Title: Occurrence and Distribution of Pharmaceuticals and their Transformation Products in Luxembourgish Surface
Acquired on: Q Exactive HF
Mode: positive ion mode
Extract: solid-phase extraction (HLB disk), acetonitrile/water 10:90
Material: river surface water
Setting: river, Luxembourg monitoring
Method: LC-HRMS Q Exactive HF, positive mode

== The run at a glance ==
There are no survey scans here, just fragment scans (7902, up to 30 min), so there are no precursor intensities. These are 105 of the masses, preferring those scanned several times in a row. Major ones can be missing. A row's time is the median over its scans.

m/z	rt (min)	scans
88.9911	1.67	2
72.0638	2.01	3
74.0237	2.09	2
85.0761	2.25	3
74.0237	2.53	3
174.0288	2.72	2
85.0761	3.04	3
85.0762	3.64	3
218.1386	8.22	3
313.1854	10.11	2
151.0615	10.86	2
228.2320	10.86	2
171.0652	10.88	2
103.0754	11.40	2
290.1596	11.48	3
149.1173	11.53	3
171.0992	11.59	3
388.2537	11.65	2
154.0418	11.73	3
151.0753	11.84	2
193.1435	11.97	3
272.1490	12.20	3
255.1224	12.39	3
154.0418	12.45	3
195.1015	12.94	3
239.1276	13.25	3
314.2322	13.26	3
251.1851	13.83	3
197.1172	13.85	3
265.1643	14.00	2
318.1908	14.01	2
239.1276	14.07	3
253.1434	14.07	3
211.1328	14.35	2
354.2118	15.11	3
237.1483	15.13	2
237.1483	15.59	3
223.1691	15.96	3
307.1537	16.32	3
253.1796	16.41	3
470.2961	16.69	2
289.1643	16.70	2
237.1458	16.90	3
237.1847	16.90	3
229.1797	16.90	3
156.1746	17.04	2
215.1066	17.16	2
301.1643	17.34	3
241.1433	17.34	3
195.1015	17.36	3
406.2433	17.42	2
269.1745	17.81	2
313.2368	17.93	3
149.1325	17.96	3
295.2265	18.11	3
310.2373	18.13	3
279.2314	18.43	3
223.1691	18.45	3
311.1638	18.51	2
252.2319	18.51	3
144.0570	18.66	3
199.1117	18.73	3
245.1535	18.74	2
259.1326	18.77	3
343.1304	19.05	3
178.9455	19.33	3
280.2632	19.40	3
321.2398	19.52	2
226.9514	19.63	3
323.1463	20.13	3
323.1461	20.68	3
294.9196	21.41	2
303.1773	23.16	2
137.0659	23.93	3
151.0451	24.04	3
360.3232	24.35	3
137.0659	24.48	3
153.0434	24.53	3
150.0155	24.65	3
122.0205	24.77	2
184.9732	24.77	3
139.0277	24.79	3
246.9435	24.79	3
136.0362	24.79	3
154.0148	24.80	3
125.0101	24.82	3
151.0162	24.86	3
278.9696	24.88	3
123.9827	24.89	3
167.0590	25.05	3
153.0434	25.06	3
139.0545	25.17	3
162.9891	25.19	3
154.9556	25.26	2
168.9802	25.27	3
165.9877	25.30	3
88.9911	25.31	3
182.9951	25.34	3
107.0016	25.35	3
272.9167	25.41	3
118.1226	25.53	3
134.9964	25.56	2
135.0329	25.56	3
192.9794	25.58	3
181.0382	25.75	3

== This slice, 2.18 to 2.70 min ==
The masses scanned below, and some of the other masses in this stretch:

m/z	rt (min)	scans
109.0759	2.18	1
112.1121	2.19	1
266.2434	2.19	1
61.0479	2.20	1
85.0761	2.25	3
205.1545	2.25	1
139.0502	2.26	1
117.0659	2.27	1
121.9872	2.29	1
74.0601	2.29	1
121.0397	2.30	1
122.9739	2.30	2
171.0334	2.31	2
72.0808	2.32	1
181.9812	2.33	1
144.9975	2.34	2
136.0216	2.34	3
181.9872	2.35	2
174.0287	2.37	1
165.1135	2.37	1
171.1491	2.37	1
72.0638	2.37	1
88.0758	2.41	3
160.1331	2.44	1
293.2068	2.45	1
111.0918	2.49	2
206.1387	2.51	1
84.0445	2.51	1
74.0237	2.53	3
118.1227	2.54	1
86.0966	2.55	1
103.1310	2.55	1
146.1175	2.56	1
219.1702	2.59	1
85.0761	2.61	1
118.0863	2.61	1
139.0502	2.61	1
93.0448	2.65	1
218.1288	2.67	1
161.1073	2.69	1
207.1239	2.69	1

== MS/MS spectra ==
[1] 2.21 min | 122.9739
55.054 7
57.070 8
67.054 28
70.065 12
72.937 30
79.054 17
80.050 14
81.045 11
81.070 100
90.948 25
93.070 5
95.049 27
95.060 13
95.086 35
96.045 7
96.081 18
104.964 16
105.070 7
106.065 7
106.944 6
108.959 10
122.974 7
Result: Losses from the precursor: H2O to 104.964, CH4O to 90.948.

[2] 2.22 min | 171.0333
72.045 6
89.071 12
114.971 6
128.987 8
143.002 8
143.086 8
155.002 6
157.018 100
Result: Reads as calcium adduct ion (CaC7H10NNa+).

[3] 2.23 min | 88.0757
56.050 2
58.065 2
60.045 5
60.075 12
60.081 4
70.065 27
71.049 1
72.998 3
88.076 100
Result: Losses from the precursor: H2O to 70.065, CO to 60.081, C2H4 to 60.045. By mass alone: 70.065 C4H8N+, 60.081 C3H10N+, 60.045 C2H6NO+, 58.065 C3H8N+, 56.050 C3H6N+. Commonly read as 70.065 (proline immonium), though other structures fit.

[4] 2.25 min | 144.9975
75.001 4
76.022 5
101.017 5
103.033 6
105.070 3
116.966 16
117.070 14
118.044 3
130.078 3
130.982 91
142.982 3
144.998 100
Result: Likely inorganic or metal-containing ion.

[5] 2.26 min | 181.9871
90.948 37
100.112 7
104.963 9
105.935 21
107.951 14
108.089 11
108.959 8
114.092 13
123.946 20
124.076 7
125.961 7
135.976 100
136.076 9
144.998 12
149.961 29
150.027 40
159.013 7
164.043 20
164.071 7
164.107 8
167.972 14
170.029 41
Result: Reads as iron adduct ion (FeC3H10O5+). This scan alone may not settle the call.

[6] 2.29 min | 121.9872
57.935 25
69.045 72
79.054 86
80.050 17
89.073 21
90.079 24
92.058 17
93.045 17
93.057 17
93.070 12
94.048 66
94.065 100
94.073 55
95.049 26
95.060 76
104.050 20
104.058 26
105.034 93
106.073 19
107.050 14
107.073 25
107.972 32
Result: No confident match or formula.

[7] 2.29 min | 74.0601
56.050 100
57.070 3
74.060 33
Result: C3H8NO+; most likely C3H7NO as [M+H]+. No structure assigned.
Peak formulas, by exact mass: 56.050 C3H6N+ loss of H2O; 74.060 C3H8NO+ (precursor)
Chance of each structure for C3H7NO [M+H]+: Aminoacetone, CC(=O)CN (0.28); other (0.72)

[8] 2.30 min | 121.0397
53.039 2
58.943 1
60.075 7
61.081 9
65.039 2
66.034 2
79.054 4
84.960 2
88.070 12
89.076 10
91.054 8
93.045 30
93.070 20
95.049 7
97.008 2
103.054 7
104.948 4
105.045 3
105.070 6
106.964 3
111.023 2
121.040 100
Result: The ion is C6H5N2O+.

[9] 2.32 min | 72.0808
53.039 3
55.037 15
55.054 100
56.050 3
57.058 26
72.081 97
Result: The ion is C4H10N+.
Peak formulas, by exact mass: 55.054 C4H7+ loss of NH3; 72.081 C4H10N+ (precursor)

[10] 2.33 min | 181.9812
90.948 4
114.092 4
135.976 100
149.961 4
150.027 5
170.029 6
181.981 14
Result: C4H9BrNO2+; most likely C4H8BrNO2 as [M+H]+. No structure assigned. Class: Carboxylic acids and derivatives.
Peak formulas, by exact mass: 135.976 C3H7BrN+ loss of CH2O2; 181.981 C4H9BrNO2+ (precursor)

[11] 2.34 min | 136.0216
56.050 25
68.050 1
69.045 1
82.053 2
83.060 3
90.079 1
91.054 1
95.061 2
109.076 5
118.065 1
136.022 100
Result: Best ion formula, uncertain: C7H6NS+.

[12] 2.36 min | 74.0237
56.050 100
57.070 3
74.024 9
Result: The ion is C2H4NO2+. Possibly formed in the source.

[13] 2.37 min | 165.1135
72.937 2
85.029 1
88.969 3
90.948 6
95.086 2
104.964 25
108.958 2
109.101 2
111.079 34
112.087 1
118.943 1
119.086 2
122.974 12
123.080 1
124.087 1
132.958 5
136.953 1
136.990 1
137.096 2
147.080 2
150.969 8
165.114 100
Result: Best ion formula, uncertain: C8H13N4+. Another ion of the same compound would help confirm this.

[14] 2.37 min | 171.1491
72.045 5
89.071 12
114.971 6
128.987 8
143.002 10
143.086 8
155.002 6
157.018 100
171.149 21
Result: Best ion formula, uncertain: C9H19N2O+. Some main peaks are unassigned, so the spectrum may be mixed.

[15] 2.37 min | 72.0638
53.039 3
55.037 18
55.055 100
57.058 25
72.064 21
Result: The ion is C3H7N2+. What was isolated is the M+1 isotope of that ion.

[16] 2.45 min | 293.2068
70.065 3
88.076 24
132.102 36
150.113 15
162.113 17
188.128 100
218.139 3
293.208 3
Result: Formula C13H28N2O5 ([M+H]+), rings plus double bonds: 1. No structure assigned.
Peak formulas, by exact mass: 88.076 C4H10NO+; 132.102 C6H14NO2+; 150.113 C6H16NO3+; 162.113 C7H16NO3+; 188.128 C9H18NO3+; 293.208 C13H29N2O5+ (precursor)

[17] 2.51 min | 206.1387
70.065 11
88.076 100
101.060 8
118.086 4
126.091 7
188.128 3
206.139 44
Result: The ion is C9H20NO4+.
Peak formulas, by exact mass: 70.065 C4H8N+; 88.076 C4H10NO+; 101.060 C5H9O2+; 118.086 C5H12NO2+ loss of C4H8O2; 126.091 C7H12NO+; 206.139 C9H20NO4+ (precursor)

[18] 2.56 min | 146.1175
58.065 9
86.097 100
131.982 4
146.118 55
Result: The ion is C7H16NO2+. Class: Carboxylic acids and derivatives.
Peak formulas, by exact mass: 58.065 C3H8N+ loss of C4H8O2; 86.097 C5H12N+ loss of C2H4O2; 146.118 C7H16NO2+ (precursor)

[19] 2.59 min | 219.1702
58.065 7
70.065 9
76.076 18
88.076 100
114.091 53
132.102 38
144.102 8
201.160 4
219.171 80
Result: The ion is C10H23N2O3+. Class: Carboxylic acids and derivatives.
Peak formulas, by exact mass: 58.065 C3H8N+; 70.065 C4H8N+; 76.076 C3H10NO+; 88.076 C4H10NO+; 114.091 C6H12NO+; 132.102 C6H14NO2+ loss of C4H9NO; 144.102 C7H14NO2+ loss of C3H9NO; 219.171 C10H23N2O3+ (precursor)

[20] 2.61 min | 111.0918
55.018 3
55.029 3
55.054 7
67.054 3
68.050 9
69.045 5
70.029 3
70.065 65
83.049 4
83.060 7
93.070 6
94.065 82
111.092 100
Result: The ion is C6H11N2+.
Peak formulas, by exact mass: 55.054 C4H7+ loss of C2H4N2; 68.050 C4H6N+ loss of C2H5N; 69.045 C3H5N2+ loss of C3H6; 70.065 C4H8N+ loss of C2H3N; 83.060 C4H7N2+ loss of C2H4; 94.065 C6H8N+ loss of NH3; 111.092 C6H11N2+ (precursor)

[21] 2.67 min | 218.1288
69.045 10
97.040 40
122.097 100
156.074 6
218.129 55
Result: Best ion formula, uncertain: C12H16N3O+.
Peak formulas, by exact mass: 69.045 C3H5N2+; 97.040 C4H5N2O+; 122.097 C8H12N+ loss of C4H4N2O; 218.129 C12H16N3O+ (precursor)

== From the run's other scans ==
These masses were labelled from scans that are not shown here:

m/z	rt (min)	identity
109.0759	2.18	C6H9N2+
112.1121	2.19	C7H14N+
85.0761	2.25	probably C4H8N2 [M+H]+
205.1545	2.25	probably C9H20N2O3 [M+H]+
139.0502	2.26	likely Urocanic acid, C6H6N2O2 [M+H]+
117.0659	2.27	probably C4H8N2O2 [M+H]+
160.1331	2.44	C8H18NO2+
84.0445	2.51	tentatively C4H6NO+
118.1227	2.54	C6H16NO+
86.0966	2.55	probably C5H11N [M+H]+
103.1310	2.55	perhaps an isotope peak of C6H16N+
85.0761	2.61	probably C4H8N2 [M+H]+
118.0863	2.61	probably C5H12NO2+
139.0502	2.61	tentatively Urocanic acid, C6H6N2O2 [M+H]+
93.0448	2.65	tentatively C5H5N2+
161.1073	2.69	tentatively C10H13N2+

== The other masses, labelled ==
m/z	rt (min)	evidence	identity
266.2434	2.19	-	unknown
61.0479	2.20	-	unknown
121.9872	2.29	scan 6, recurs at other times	unknown (perhaps background, or a peak's tail)
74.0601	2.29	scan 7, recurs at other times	probably C3H7NO [M+H]+ (perhaps background, or a peak's tail)
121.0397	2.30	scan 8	probably C6H5N2O+
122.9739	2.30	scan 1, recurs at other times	unknown (perhaps background, or a peak's tail)
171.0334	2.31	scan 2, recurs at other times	probably a calcium adduct ion (perhaps background, or a peak's tail)
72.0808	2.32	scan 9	C4H10N+
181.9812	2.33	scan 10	probably C4H8BrNO2 [M+H]+
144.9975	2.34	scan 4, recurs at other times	probably an inorganic or metal-containing ion (perhaps background, or a peak's tail)
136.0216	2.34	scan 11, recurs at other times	tentatively C7H6NS+ (perhaps background, or a peak's tail)
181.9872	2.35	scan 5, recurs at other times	probably an iron adduct ion (perhaps background, or a peak's tail)
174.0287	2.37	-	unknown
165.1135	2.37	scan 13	tentatively C8H13N4+
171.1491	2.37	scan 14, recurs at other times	tentatively C9H19N2O+ (the spectrum may be mixed) (perhaps background, or a peak's tail)
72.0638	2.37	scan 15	perhaps an isotope peak of C3H7N2+
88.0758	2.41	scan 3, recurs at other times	unknown (perhaps background, or a peak's tail)
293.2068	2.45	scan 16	probably C13H28N2O5 [M+H]+
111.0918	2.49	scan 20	C6H11N2+
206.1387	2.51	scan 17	C9H20NO4+
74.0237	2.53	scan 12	probably C2H4NO2+
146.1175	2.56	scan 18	C7H16NO2+
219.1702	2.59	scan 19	C10H23N2O3+
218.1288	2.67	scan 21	tentatively C12H16N3O+
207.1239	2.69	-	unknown